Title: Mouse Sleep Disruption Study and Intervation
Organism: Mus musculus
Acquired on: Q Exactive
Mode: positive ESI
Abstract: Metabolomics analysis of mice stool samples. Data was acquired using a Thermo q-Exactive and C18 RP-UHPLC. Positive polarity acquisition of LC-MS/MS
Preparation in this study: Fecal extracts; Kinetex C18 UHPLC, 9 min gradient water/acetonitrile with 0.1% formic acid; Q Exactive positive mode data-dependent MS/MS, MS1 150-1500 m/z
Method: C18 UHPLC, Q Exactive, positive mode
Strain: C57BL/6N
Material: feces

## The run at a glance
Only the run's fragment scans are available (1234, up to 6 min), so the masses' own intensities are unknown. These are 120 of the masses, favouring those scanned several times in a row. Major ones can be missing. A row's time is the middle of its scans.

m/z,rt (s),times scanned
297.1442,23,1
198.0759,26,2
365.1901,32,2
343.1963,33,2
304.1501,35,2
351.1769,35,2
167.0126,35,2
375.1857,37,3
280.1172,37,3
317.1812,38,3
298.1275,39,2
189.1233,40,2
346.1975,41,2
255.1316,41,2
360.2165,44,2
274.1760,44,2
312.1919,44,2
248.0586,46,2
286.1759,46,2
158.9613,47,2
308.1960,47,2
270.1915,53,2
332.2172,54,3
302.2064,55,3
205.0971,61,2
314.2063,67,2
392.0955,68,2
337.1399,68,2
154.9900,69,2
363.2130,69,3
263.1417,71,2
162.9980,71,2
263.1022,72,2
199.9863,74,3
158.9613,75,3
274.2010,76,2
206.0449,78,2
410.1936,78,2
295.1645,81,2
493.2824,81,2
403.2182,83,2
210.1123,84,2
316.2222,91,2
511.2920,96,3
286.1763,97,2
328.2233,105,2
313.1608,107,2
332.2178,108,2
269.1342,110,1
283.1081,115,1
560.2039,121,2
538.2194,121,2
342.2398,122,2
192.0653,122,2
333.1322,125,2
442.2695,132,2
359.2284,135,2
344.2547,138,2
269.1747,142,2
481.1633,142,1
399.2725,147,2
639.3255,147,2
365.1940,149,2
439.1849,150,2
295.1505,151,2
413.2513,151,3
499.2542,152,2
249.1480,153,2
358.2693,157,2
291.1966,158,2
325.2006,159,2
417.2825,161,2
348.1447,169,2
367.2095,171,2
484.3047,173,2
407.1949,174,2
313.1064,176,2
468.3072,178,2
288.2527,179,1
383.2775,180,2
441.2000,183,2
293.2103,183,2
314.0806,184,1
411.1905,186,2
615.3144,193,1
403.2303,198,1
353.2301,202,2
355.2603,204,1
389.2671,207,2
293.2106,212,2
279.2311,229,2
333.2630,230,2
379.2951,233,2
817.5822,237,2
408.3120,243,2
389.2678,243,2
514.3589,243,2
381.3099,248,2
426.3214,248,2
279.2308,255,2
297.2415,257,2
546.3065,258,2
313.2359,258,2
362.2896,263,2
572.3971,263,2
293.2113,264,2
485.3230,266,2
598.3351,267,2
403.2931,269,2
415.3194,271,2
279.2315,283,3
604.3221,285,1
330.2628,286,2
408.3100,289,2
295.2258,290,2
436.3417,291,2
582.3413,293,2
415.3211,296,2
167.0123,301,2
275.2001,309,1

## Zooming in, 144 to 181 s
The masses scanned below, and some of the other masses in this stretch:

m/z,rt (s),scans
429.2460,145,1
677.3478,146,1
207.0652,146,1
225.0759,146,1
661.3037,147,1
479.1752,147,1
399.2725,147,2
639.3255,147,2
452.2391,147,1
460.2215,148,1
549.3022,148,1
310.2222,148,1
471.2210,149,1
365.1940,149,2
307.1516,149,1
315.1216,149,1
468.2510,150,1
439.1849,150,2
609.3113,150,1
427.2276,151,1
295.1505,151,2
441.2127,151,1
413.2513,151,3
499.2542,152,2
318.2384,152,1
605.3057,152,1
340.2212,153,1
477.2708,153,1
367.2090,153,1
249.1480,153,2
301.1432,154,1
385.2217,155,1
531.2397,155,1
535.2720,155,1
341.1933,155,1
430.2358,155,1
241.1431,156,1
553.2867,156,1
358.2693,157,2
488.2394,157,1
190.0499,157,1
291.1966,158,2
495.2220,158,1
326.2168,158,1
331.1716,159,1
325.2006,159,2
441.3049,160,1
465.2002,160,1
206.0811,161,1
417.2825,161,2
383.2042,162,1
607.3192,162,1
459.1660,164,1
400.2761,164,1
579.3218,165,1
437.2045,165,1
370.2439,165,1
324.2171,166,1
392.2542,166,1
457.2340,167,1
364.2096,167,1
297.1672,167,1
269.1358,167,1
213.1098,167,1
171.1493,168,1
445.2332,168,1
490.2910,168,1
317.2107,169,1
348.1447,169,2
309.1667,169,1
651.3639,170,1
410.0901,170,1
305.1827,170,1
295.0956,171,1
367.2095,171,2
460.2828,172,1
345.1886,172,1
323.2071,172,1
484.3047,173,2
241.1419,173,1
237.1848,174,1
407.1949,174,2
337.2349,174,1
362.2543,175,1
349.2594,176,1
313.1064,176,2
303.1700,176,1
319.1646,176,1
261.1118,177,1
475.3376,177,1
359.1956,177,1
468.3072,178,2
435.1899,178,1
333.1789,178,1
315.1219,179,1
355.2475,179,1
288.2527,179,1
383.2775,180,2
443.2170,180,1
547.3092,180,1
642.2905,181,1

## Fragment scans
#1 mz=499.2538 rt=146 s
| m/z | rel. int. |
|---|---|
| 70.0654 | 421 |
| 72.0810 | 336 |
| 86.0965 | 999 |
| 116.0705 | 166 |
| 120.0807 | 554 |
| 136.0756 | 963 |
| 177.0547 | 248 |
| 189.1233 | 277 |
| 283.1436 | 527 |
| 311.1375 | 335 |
C26H35N4O6+; most likely C26H34N4O6 as [M+H]+. No structure assigned. Estimated probability 0.98.
Peak formulas, by exact mass:
- 311.1375 C18H19N2O3+
- 283.1436 C17H19N2O2+
- 189.1233 C8H17N2O3+
- 177.0547 C10H9O3+
- 136.0756 C8H10NO+
- 120.0807 C8H10N+
- 116.0705 C5H10NO2+
- 86.0965 C5H12N+
- 72.0810 C4H10N+
- 70.0654 C4H8N+
Structure candidates for C26H34N4O6 [M+H]+, most likely first:
- 0.15 CCC(C)C(NC(=O)C(Cc1ccccc1)NC(=O)C(N)Cc1ccc(O)cc1)C(=O)NCC(=O)O (in silico)
- 0.85 none of these

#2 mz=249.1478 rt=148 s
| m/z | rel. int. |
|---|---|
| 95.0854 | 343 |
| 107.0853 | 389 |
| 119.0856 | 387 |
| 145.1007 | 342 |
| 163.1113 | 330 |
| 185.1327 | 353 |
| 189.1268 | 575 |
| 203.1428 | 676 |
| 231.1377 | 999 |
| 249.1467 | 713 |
Mass differences fit H2O to 231.1377, CH2O2 to 203.1428, C2H4O2 to 189.1268, CH2O2 + H2O to 185.1327. Small ions: 145.1007 C11H13+, 119.0856 C9H11+, 107.0853 C8H11+, 95.0854 C7H11+. No confident formula. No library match.

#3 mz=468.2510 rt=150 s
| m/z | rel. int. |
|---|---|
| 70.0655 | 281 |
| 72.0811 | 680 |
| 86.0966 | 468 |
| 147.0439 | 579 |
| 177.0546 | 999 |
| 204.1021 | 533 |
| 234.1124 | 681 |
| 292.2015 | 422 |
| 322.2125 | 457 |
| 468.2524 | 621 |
Candidate ion formulas, none certain: C23H38N3O5S+, score 0.50. The first would be C23H37N3O5S as [M+H]+. If C23H38N3O5S+: fragment formulas: 322.2125 C17H28N3O3+, 292.2015 C16H26N3O2+, 234.1124 C13H16NO3+, 204.1021 C12H14NO2+, 177.0546 C10H9O3+, 147.0439 C9H7O2+, 86.0966 C5H12N+, 72.0811 C4H10N+, 70.0655 C4H8N+. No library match. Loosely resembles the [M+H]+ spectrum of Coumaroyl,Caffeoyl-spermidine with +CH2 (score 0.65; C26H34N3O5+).

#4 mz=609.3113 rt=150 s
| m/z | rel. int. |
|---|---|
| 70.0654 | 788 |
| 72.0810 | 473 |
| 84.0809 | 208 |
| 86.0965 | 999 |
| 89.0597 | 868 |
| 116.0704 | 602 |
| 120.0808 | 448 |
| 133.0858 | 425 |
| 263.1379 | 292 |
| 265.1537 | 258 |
C29H45N4O10+; most likely C29H44N4O10 as [M+H]+. No structure assigned. A better scan would help confirm this. Estimated probability 0.84.
Peak formulas, by exact mass:
- 265.1537 C14H21N2O3+
- 263.1379 C14H19N2O3+
- 133.0858 C6H13O3+
- 120.0808 C8H10N+
- 116.0704 C5H10NO2+
- 89.0597 C4H9O2+
- 86.0965 C5H12N+
- 84.0809 C5H10N+
- 72.0810 C4H10N+
- 70.0654 C4H8N+

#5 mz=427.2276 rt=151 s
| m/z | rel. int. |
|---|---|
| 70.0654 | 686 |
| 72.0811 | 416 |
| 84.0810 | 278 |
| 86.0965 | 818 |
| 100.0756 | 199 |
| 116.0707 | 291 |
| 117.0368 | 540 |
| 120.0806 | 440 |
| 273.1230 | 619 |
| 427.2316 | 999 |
Small ions: 120.0806 C8H10N+, 116.0707 C5H10NO2+, 86.0965 C5H12N+, 84.0810 C5H10N+, 72.0811 C4H10N+, 70.0654 C4H8N+. Possible markers: 120.0806 (phenylalanine immonium), 86.0965 (leucine or isoleucine immonium), 84.0810 (lysine or pipecolate immonium). No confident formula. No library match.

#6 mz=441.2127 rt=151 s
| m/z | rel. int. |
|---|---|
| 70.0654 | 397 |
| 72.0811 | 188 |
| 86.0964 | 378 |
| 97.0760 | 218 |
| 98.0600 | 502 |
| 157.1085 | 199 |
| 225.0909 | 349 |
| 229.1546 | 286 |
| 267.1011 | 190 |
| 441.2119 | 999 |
C23H29N4O5+; most likely C23H28N4O5 as [M+H]+. No structure assigned. Estimated probability 0.75.
Peak formulas, by exact mass:
- 441.2119 precursor
- 267.1011 C17H15O3+
- 229.1546 C11H21N2O3+
- 225.0909 C15H13O2+
- 157.1085 C6H13N4O+
- 98.0600 C5H8NO+
- 97.0760 C5H9N2+
- 86.0964 C5H12N+
- 72.0811 C4H10N+
- 70.0654 C4H8N+
Structure candidates for C23H28N4O5 [M+H]+, most likely first:
- 0.13 N=C(N)NCCCCNC(=O)C1c2cc(CCC(=O)O)ccc2OC1c1ccc(O)cc1 (in silico)
- 0.03 N=C(N)NCCCCNC(=O)C1C(c2ccc(O)cc2)C(C(=O)O)C1c1ccc(O)cc1 (in silico)
- 0.84 none of these

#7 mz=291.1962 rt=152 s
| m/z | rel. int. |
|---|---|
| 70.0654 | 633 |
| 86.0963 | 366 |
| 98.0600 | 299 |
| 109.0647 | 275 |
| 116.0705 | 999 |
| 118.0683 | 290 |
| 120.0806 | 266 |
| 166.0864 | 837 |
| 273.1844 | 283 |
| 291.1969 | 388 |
Small ions: 86.0963 C5H12N+, 70.0654 C4H8N+. Possible markers: 86.0963 (leucine or isoleucine immonium), 70.0654 (proline immonium). No confident formula. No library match.

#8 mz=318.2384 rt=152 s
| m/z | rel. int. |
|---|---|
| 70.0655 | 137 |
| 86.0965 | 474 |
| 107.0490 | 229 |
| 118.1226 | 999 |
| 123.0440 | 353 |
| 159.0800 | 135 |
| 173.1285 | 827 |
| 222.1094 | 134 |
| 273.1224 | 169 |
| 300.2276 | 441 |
C15H32N3O4+ fits the precursor's mass; [M+H]+ of C15H31N3O4. Structure not assigned.
Peak formulas, by exact mass:
- 300.2276 C15H30N3O3+
- 173.1285 C8H17N2O2+
- 159.0800 C11H11O+
- 123.0440 C7H7O2+
- 118.1226 C6H16NO+
- 107.0490 C7H7O+
- 86.0965 C5H12N+
- 70.0655 C4H8N+

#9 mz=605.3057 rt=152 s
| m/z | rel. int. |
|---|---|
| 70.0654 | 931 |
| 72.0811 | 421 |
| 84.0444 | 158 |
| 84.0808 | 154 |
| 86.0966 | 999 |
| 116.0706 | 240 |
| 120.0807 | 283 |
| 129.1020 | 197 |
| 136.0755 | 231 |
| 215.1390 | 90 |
Small ions: 120.0807 C8H10N+, 116.0706 C5H10NO2+, 86.0966 C5H12N+, 84.0808 C5H10N+, 84.0444 C4H6NO+, 72.0811 C4H10N+, 70.0654 C4H8N+. Possible markers: 120.0807 (phenylalanine immonium), 86.0966 (leucine or isoleucine immonium), 84.0808 (lysine or pipecolate immonium). Candidate ion formulas, none certain: C31H45N2O10+, score 0.15. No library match.

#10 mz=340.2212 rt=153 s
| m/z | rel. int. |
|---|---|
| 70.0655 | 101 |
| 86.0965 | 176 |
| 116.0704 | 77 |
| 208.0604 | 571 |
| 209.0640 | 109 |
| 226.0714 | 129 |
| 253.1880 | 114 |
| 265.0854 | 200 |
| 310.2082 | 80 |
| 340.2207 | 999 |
Appears at about the same time as scan 8, and the two masses fit one molecule, C15H31N3O4, as [M+H]+ there and [M+Na]+ here. Without that clue: Small ions: 116.0704 C5H10NO2+, 86.0965 C5H12N+, 70.0655 C4H8N+. Possible markers: 86.0965 (leucine or isoleucine immonium), 70.0655 (proline immonium). No confident formula. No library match.

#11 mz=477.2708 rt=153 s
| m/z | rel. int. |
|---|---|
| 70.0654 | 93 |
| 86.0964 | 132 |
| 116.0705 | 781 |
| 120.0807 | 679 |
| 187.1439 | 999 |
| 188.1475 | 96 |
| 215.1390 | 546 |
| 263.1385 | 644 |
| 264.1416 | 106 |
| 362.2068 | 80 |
C24H37N4O6+; most likely C24H36N4O6 as [M+H]+. No structure assigned. Estimated probability 0.99.
Peak formulas, by exact mass:
- 362.2068 C19H28N3O4+
- 263.1385 C14H19N2O3+
- 215.1390 C10H19N2O3+
- 187.1439 C9H19N2O2+
- 120.0807 C8H10N+
- 116.0705 C5H10NO2+
- 86.0964 C5H12N+
- 70.0654 C4H8N+
Structure candidates for C24H36N4O6 [M+H]+, most likely first:
- 0.19 CCC(C)C(NC(=O)C(N)C(C)O)C(=O)NC(Cc1ccccc1)C(=O)N1CCCC1C(=O)O (in silico)
- 0.03 CC(C)CC(NC(=O)C(N)C(C)O)C(=O)NC(Cc1ccccc1)C(=O)N1CCCC1C(=O)O (in silico)
- 0.78 none of these

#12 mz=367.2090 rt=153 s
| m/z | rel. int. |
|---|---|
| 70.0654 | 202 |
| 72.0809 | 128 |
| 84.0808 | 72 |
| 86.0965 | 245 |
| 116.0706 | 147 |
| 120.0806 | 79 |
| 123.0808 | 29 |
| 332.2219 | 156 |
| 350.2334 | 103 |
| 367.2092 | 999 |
Small ions: 123.0808 C8H11O+, 120.0806 C8H10N+, 116.0706 C5H10NO2+, 86.0965 C5H12N+, 84.0808 C5H10N+, 72.0809 C4H10N+, 70.0654 C4H8N+. Possible markers: 120.0806 (phenylalanine immonium), 86.0965 (leucine or isoleucine immonium), 84.0808 (lysine or pipecolate immonium). No confident formula. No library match.

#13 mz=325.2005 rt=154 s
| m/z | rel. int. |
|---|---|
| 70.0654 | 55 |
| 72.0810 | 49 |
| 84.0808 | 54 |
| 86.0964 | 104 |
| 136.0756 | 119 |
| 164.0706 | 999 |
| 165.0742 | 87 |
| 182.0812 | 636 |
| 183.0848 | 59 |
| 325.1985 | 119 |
Small ions: 86.0964 C5H12N+, 84.0808 C5H10N+, 70.0654 C4H8N+. No confident formula. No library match.

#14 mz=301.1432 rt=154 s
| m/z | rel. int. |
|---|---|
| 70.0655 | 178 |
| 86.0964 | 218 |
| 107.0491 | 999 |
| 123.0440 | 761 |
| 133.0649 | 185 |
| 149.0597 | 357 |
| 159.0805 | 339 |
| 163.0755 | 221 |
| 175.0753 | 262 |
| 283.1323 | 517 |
Mass differences fit H2O to 283.1323. Small ions: 123.0440 C7H7O2+, 107.0491 C7H7O+, 86.0964 C5H12N+, 70.0655 C4H8N+. Possible markers: 86.0964 (leucine or isoleucine immonium), 70.0655 (proline immonium). No confident formula. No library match.

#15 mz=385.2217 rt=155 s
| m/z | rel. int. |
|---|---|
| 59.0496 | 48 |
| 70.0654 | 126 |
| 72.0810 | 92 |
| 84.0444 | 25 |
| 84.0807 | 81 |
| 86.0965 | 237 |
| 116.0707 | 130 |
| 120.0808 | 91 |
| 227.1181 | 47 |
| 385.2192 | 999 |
Small ions: 120.0808 C8H10N+, 116.0707 C5H10NO2+, 86.0965 C5H12N+, 84.0807 C5H10N+, 84.0444 C4H6NO+, 72.0810 C4H10N+, 70.0654 C4H8N+, 59.0496 C3H7O+. Possible markers: 120.0808 (phenylalanine immonium), 86.0965 (leucine or isoleucine immonium), 84.0807 (lysine or pipecolate immonium). Candidate ion formulas, none certain: C21H29N4O3+, score 0.17. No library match.

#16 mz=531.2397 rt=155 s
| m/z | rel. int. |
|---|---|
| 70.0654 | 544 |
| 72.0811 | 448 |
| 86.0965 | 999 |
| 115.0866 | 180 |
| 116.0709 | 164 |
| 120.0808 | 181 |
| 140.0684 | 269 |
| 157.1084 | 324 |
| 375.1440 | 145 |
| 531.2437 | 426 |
Best ion formula, uncertain: C24H36N4NaO8+. Another ion of the same compound would help confirm this. Estimated probability 0.61.
Peak formulas, by exact mass:
- 531.2437 precursor
- 157.1084 C6H13N4O+
- 140.0684 C5H11NNaO2+
- 120.0808 C8H10N+
- 116.0709 C5H10NO2+
- 115.0866 C5H11N2O+
- 86.0965 C5H12N+
- 72.0811 C4H10N+
- 70.0654 C4H8N+

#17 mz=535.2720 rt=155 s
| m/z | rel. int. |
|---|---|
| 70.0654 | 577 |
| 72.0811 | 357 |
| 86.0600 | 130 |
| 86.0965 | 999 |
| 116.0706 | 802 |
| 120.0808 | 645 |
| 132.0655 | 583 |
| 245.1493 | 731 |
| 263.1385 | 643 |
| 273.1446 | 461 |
Composition C26H39N4O8+; not identified further. Estimated probability 0.94.
Peak formulas, by exact mass:
- 273.1446 C12H21N2O5+
- 263.1385 C14H19N2O3+
- 245.1493 C11H21N2O4+
- 132.0655 C5H10NO3+
- 120.0808 C8H10N+
- 116.0706 C5H10NO2+
- 86.0965 C5H12N+
- 86.0600 C4H8NO+
- 72.0811 C4H10N+
- 70.0654 C4H8N+

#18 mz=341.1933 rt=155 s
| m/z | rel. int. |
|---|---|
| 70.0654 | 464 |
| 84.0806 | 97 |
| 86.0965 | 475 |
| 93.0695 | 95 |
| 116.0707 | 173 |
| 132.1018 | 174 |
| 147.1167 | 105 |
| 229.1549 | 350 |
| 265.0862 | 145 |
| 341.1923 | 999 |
Small ions: 147.1167 C11H15+, 116.0707 C5H10NO2+, 93.0695 C7H9+, 86.0965 C5H12N+, 84.0806 C5H10N+, 70.0654 C4H8N+. Possible markers: 86.0965 (leucine or isoleucine immonium), 84.0806 (lysine or pipecolate immonium), 70.0654 (proline immonium). No confident formula. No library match.

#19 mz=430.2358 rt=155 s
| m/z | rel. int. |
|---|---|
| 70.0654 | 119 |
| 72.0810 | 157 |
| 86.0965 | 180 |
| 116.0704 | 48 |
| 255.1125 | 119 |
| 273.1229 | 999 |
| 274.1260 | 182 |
Best ion formula, uncertain: C23H32N3O5+. A better scan would help confirm this. Estimated probability 0.71.
Peak formulas, by exact mass:
- 273.1229 C15H17N2O3+
- 255.1125 C15H15N2O2+
- 116.0704 C5H10NO2+
- 86.0965 C5H12N+
- 72.0810 C4H10N+
- 70.0654 C4H8N+

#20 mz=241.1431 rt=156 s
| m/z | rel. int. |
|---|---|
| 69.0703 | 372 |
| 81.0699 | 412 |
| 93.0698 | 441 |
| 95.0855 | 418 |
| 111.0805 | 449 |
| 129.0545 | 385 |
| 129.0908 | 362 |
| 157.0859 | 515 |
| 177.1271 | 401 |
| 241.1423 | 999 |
Mass differences fit CH2O2 + H2O to 177.1271, C6H10O4 to 95.0855. Small ions: 157.0859 C8H13O3+, 111.0805 C7H11O+, 95.0855 C7H11+, 93.0698 C7H9+, 81.0699 C6H9+, 69.0703 C5H9+. No confident formula. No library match.

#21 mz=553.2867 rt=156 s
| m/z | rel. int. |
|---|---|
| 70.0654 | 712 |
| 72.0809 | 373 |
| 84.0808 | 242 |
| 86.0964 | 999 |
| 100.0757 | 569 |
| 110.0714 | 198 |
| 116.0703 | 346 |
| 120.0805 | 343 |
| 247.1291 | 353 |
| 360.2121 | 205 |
Best ion formula, uncertain: C26H41N4O9+. Another ion of the same compound would help confirm this. Estimated probability 0.89.
Peak formulas, by exact mass:
- 360.2121 C16H30N3O6+
- 247.1291 C10H19N2O5+
- 120.0805 C8H10N+
- 116.0703 C5H10NO2+
- 110.0714 C5H8N3+
- 100.0757 C5H10NO+
- 86.0964 C5H12N+
- 84.0808 C5H10N+
- 72.0809 C4H10N+
- 70.0654 C4H8N+

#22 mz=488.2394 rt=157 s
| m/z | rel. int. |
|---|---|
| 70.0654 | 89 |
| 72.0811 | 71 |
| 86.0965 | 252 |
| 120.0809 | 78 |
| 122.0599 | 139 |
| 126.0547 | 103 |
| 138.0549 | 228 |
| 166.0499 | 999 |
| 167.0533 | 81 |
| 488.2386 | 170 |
Best ion formula, uncertain: C25H34N3O7+. Another ion of the same compound would help confirm this. Estimated probability 0.81.
Peak formulas, by exact mass:
- 488.2386 precursor
- 166.0499 C8H8NO3+
- 138.0549 C7H8NO2+
- 126.0547 C6H8NO2+
- 122.0599 C7H8NO+
- 120.0809 C8H10N+
- 86.0965 C5H12N+
- 72.0811 C4H10N+
- 70.0654 C4H8N+

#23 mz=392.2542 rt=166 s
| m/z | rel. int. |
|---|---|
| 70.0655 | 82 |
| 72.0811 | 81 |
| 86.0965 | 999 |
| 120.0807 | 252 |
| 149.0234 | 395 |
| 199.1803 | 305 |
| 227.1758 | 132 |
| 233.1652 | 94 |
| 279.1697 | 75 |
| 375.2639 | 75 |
[M+H]+ of C21H33N3O4; a weak lead is Leu-Ile-Phe, CCC(C)C(NC(=O)C(N)CC(C)C)C(=O)NC(Cc1ccccc1)C(=O)O or something close to it. Estimated probability 0.52. Class: Polypeptides.
Peak formulas, by exact mass:
- 279.1697 C15H23N2O3+
- 233.1652 C14H21N2O+
- 227.1758 C12H23N2O2+
- 199.1803 C11H23N2O+
- 149.0234 C8H5O3+
- 120.0807 C8H10N+
- 86.0965 C5H12N+
- 72.0811 C4H10N+
- 70.0655 C4H8N+

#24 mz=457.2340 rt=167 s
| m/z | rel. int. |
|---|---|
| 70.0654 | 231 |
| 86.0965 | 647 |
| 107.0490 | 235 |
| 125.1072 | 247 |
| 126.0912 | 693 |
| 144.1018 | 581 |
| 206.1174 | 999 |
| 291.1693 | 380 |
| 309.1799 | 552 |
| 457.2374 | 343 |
Small ions: 125.1072 C7H13N2+, 86.0965 C5H12N+, 70.0654 C4H8N+. Possible markers: 86.0965 (leucine or isoleucine immonium), 70.0654 (proline immonium). No confident formula. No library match.

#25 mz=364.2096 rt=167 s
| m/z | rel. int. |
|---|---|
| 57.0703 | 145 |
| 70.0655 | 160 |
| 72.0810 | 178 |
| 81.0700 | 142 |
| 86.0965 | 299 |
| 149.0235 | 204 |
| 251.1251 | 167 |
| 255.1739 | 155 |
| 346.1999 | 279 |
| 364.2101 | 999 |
Best ion formula, uncertain: C20H30NO5+. A better scan would help confirm this. Estimated probability 0.72.
Peak formulas, by exact mass:
- 364.2101 precursor
- 346.1999 C20H28NO4+
- 255.1739 C18H23O+
- 149.0235 C8H5O3+
- 86.0965 C5H12N+
- 81.0700 C6H9+
- 72.0810 C4H10N+
- 70.0655 C4H8N+
- 57.0703 C4H9+

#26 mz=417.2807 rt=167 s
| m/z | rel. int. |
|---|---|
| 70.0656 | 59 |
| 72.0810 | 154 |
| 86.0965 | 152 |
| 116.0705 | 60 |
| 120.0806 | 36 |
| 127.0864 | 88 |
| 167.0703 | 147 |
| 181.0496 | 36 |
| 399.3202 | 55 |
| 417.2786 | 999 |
Small ions: 120.0806 C8H10N+, 116.0705 C5H10NO2+, 86.0965 C5H12N+, 72.0810 C4H10N+, 70.0656 C4H8N+. Possible markers: 120.0806 (phenylalanine immonium), 86.0965 (leucine or isoleucine immonium), 70.0656 (proline immonium). No confident formula. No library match.

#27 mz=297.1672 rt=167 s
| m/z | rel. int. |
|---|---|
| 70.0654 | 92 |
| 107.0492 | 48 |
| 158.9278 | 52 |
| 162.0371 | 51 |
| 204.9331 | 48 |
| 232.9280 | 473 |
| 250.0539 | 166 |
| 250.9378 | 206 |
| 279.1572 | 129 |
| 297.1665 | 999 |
Mass differences fit H2O to 279.1572. Small ions: 70.0654 C4H8N+. Possible markers: 70.0654 (proline immonium). No confident formula. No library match.

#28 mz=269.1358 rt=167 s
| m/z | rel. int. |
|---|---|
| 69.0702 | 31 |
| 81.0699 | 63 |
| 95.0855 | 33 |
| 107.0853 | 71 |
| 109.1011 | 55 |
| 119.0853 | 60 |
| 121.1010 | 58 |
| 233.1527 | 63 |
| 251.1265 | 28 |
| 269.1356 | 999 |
Mass differences fit H2O to 251.1265. Small ions: 119.0853 C9H11+, 109.1011 C8H13+, 107.0853 C8H11+, 95.0855 C7H11+, 81.0699 C6H9+, 69.0702 C5H9+. No confident formula. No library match.

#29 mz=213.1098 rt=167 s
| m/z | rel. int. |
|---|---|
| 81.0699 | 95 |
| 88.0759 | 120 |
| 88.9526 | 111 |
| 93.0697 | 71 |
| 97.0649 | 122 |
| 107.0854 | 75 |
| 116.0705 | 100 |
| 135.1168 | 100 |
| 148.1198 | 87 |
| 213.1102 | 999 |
Small ions: 88.0759 C4H10NO+. No confident formula. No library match.

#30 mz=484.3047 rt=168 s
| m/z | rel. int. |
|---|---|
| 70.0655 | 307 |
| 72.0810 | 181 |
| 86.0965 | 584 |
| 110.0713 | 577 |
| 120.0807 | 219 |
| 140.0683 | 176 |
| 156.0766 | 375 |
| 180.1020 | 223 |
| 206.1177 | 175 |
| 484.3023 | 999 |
Small ions: 156.0766 C6H10N3O2+, 120.0807 C8H10N+, 86.0965 C5H12N+, 72.0810 C4H10N+, 70.0655 C4H8N+. Possible markers: 120.0807 (phenylalanine immonium), 86.0965 (leucine or isoleucine immonium), 70.0655 (proline immonium). No confident formula. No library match.

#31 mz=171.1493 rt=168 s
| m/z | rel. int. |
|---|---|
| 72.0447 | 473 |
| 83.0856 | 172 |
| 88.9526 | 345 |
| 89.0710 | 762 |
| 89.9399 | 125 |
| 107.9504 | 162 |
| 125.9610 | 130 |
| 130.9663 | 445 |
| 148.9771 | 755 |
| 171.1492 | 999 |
Tentatively 3-Cyclohexyl-1,1-dimethylurea, CN(C)C(=O)NC1CCCCC1 (C9H18N2O, [M+H]+).

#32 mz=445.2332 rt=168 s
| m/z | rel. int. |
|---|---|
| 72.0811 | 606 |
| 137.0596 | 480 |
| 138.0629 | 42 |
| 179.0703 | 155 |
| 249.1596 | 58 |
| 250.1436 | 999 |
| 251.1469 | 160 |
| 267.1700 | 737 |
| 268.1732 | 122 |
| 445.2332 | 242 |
Tentatively JBIR-94, COc1cc(CCC(=O)NCCCCNC(=O)CCc2ccc(O)c(OC)c2)ccc1O (C24H32N2O6, [M+H]+). Estimated probability 0.70.
Peak formulas, by exact mass:
- 445.2332 precursor
- 267.1700 C14H23N2O3+
- 250.1436 C14H20NO3+
- 249.1596 C14H21N2O2+
- 179.0703 C10H11O3+
- 137.0596 C8H9O2+
- 72.0811 C4H10N+
Structure candidates for C24H32N2O6 [M+H]+, most likely first:
- 0.70 JBIR-94, COc1cc(CCC(=O)NCCCCNC(=O)CCc2ccc(O)c(OC)c2)ccc1O
- 0.30 none of these

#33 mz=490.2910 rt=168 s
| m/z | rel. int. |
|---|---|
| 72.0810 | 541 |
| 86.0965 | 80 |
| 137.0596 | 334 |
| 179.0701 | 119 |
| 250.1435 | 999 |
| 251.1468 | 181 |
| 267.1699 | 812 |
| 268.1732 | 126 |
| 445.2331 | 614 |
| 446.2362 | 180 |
Best ion formula, uncertain: C26H40N3O6+. Estimated probability 0.55.
Peak formulas, by exact mass:
- 445.2331 C24H33N2O6+
- 267.1699 C14H23N2O3+
- 250.1435 C14H20NO3+
- 179.0701 C10H11O3+
- 137.0596 C8H9O2+
- 86.0965 C5H12N+
- 72.0810 C4H10N+

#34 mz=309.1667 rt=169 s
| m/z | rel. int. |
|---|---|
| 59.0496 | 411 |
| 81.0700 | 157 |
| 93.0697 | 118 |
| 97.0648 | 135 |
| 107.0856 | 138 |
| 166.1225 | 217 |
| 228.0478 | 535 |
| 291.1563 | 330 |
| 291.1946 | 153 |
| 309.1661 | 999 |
Mass differences fit H2O to 291.1563. Small ions: 107.0856 C8H11+, 97.0648 C6H9O+, 93.0697 C7H9+, 81.0700 C6H9+, 59.0496 C3H7O+. No confident formula. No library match.

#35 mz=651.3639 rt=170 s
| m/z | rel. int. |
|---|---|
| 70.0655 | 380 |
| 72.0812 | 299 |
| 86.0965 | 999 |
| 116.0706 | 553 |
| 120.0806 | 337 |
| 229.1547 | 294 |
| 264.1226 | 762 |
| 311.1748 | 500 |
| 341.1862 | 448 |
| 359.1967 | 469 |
Small ions: 120.0806 C8H10N+, 116.0706 C5H10NO2+, 86.0965 C5H12N+, 72.0812 C4H10N+, 70.0655 C4H8N+. Possible markers: 120.0806 (phenylalanine immonium), 86.0965 (leucine or isoleucine immonium), 70.0655 (proline immonium). No confident formula. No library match.

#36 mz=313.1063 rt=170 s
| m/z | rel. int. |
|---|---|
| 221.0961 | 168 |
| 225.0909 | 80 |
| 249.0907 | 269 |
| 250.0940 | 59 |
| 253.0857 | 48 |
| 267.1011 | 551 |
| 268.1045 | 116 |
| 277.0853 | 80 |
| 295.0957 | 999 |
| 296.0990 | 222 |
C18H17O5+; most likely C18H16O5 as [M+H]+. No structure assigned. Estimated probability 0.88.
Peak formulas, by exact mass:
- 295.0957 C18H15O4+
- 277.0853 C18H13O3+
- 267.1011 C17H15O3+
- 253.0857 C16H13O3+
- 249.0907 C17H13O2+
- 225.0909 C15H13O2+
- 221.0961 C16H13O+

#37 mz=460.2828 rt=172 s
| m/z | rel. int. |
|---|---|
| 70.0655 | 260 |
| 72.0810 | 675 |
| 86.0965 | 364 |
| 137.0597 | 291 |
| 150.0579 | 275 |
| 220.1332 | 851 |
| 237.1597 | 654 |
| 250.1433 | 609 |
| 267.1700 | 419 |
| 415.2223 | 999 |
Small ions: 86.0965 C5H12N+, 72.0810 C4H10N+, 70.0655 C4H8N+. Possible markers: 86.0965 (leucine or isoleucine immonium), 70.0655 (proline immonium). No confident formula. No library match.

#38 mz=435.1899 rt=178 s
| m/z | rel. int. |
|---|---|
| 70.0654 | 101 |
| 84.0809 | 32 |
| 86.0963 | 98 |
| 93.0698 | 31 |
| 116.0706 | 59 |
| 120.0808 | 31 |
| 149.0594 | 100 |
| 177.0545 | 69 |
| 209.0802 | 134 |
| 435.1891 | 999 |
C23H28N2NaO5+; most likely C23H28N2O5 as [M+Na]+. No structure assigned. Another ion of the same compound would help confirm this. Estimated probability 0.77.
Peak formulas, by exact mass:
- 435.1891 precursor
- 209.0802 C11H13O4+
- 177.0545 C10H9O3+
- 149.0594 C9H9O2+
- 120.0808 C8H10N+
- 116.0706 C5H10NO2+
- 93.0698 C7H9+
- 86.0963 C5H12N+
- 84.0809 C5H10N+
- 70.0654 C4H8N+

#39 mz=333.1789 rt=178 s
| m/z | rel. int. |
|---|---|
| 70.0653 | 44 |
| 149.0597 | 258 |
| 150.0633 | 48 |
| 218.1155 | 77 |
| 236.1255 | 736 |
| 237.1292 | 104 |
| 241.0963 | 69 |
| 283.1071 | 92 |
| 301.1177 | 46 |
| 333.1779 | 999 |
C16H26N2NaO4+; most likely C16H26N2O4 as [M+Na]+. No structure assigned. Estimated probability 0.88.
Peak formulas, by exact mass:
- 333.1779 precursor
- 236.1255 C11H19NNaO3+
- 218.1155 C11H17NNaO2+
- 149.0597 C9H9O2+
- 70.0653 C4H8N+

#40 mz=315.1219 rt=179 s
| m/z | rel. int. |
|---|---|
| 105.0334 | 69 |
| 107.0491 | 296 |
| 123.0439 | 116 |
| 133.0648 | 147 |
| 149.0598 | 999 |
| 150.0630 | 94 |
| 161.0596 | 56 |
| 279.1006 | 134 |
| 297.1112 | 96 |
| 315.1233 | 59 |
C18H19O5+; most likely C18H18O5 as [M+H]+. No structure assigned. Estimated probability 0.99.
Peak formulas, by exact mass:
- 315.1233 precursor
- 297.1112 C18H17O4+
- 279.1006 C18H15O3+
- 161.0596 C10H9O2+
- 149.0598 C9H9O2+
- 133.0648 C9H9O+
- 123.0439 C7H7O2+
- 107.0491 C7H7O+
- 105.0334 C7H5O+
Structure candidates for C18H18O5 [M+H]+, most likely first:
- 0.23 4-Hydroxyenterolactone, O=C1OCC(Cc2cccc(O)c2)C1Cc1ccc(O)c(O)c1
- 0.20 4'-Hydroxyenterolactone, O=C1OCC(Cc2ccc(O)c(O)c2)C1Cc1cccc(O)c1
- 0.06 5-Hydroxyenterolactone, O=C1OCC(Cc2cccc(O)c2)C1Cc1cc(O)cc(O)c1
- 0.05 2'-Hydroxyenterolactone, O=C1OCC(Cc2cccc(O)c2O)C1Cc1cccc(O)c1
- 0.46 none of these

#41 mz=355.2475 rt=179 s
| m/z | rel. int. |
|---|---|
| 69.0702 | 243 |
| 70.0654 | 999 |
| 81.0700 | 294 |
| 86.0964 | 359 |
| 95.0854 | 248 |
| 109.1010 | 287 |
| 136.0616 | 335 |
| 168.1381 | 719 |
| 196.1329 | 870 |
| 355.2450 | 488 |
Small ions: 109.1010 C8H13+, 95.0854 C7H11+, 86.0964 C5H12N+, 81.0700 C6H9+, 70.0654 C4H8N+, 69.0702 C5H9+. Possible markers: 86.0964 (leucine or isoleucine immonium), 70.0654 (proline immonium). No confident formula. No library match.

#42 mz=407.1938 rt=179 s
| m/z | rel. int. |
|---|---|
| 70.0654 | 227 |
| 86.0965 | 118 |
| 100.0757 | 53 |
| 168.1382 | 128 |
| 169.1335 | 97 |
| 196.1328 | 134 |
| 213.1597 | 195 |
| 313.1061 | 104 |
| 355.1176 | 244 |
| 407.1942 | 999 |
C22H28N2NaO4+; most likely C22H28N2O4 as [M+Na]+. No structure assigned. Another ion of the same compound would help confirm this. Estimated probability 0.84.
Peak formulas, by exact mass:
- 407.1942 precursor
- 213.1597 C11H21N2O2+
- 196.1328 C11H18NO2+
- 169.1335 C9H17N2O+
- 168.1382 C10H18NO+
- 100.0757 C5H10NO+
- 86.0965 C5H12N+
- 70.0654 C4H8N+

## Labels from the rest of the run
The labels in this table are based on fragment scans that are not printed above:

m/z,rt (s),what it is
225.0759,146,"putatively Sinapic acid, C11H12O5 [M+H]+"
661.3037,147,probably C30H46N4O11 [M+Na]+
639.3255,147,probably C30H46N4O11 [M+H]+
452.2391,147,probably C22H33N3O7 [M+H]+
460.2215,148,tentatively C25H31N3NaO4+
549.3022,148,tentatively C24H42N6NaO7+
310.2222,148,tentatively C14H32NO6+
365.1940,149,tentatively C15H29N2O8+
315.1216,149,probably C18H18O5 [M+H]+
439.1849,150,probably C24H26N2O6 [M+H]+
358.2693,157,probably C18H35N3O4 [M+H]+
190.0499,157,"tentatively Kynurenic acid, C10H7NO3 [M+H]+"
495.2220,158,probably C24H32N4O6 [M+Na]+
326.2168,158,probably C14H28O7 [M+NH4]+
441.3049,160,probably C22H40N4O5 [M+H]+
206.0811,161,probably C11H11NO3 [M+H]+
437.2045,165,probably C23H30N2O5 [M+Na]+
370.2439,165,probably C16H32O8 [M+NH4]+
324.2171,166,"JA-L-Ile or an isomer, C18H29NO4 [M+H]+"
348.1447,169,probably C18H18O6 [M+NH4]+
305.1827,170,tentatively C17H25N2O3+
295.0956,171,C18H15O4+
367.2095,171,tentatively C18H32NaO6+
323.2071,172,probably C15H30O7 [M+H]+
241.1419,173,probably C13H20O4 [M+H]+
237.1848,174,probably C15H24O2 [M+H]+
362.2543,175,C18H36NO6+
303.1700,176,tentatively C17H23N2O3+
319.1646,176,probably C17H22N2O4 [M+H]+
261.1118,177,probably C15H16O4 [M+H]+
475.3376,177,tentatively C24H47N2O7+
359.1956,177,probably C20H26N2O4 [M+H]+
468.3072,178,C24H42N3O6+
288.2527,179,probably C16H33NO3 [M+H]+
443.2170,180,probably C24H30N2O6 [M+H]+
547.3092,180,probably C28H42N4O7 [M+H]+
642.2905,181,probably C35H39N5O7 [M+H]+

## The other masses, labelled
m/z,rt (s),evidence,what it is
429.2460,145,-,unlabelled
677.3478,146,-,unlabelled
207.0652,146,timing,probably [M+H-H2O]+ of the molecule that gives 225.0759 (putatively Sinapic acid)
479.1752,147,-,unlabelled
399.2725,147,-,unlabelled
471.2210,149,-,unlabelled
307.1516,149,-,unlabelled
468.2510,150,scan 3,unlabelled
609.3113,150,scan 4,probably C29H44N4O10 [M+H]+
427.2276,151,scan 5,unlabelled
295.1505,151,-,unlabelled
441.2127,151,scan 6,probably C23H28N4O5 [M+H]+
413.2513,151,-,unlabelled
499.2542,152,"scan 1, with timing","probably C26H34N4O6 [M+H]+, though it may just be [M+Na]+ of the molecule that gives 477.2708 (C24H36N4O6)"
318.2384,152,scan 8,probably C15H31N3O4 [M+H]+
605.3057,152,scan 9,unlabelled
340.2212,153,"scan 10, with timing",probably [M+Na]+ of the molecule that gives 318.2384 (C15H31N3O4)
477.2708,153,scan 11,probably C24H36N4O6 [M+H]+
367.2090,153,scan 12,unlabelled
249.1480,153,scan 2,unlabelled
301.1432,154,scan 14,unlabelled
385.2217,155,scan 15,unlabelled
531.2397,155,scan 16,tentatively C24H36N4NaO8+
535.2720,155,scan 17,C26H39N4O8+
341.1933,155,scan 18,unlabelled
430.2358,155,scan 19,tentatively C23H32N3O5+
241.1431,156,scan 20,unlabelled
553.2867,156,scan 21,tentatively C26H41N4O9+
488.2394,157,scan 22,tentatively C25H34N3O7+
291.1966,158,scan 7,unlabelled
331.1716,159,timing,probably [M+Na]+ of the molecule that gives 326.2168 (C14H28O7)
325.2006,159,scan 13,unlabelled
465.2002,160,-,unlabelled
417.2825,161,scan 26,unlabelled
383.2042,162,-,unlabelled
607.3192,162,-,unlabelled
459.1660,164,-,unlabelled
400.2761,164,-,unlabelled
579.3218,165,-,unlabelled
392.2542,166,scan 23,"tentatively Leu-Ile-Phe or an isomer, C21H33N3O4 [M+H]+"
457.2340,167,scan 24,unlabelled
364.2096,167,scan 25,tentatively C20H30NO5+
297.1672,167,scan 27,unlabelled
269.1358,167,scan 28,unlabelled
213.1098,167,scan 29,unlabelled
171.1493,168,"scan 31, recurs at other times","tentatively 3-Cyclohexyl-1,1-dimethylurea, C9H18N2O [M+H]+ (perhaps background, or a peak's tail)"
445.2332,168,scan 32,"tentatively JBIR-94, C24H32N2O6 [M+H]+"
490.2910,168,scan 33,tentatively C26H40N3O6+
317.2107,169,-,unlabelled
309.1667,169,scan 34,unlabelled
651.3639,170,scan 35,unlabelled
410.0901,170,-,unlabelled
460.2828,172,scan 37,unlabelled
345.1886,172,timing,probably [M+Na]+ of the molecule that gives 323.2071 (C15H30O7)
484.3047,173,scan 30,unlabelled
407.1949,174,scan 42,probably C22H28N2O4 [M+Na]+
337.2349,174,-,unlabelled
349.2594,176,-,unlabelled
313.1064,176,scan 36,probably C18H16O5 [M+H]+
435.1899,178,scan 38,probably C23H28N2O5 [M+Na]+
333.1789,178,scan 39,probably C16H26N2O4 [M+Na]+
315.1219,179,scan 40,probably C18H18O5 [M+H]+
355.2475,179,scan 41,unlabelled
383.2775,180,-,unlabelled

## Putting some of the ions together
- At 146 s, 2 masses probably come from one molecule, putatively Sinapic acid (C11H12O5): 225.0759 [M+H]+ and 207.0652 [M+H-H2O]+.
- At 152 s, 2 masses probably come from one molecule, C15H31N3O4: 318.2384 [M+H]+ and 340.2212 [M+Na]+.
- At 158 s, 2 masses probably come from one molecule, C14H28O7: 326.2168 [M+NH4]+ and 331.1716 [M+Na]+.
- At 172 s, 2 masses probably come from one molecule, C15H30O7: 323.2071 [M+H]+ and 345.1886 [M+Na]+.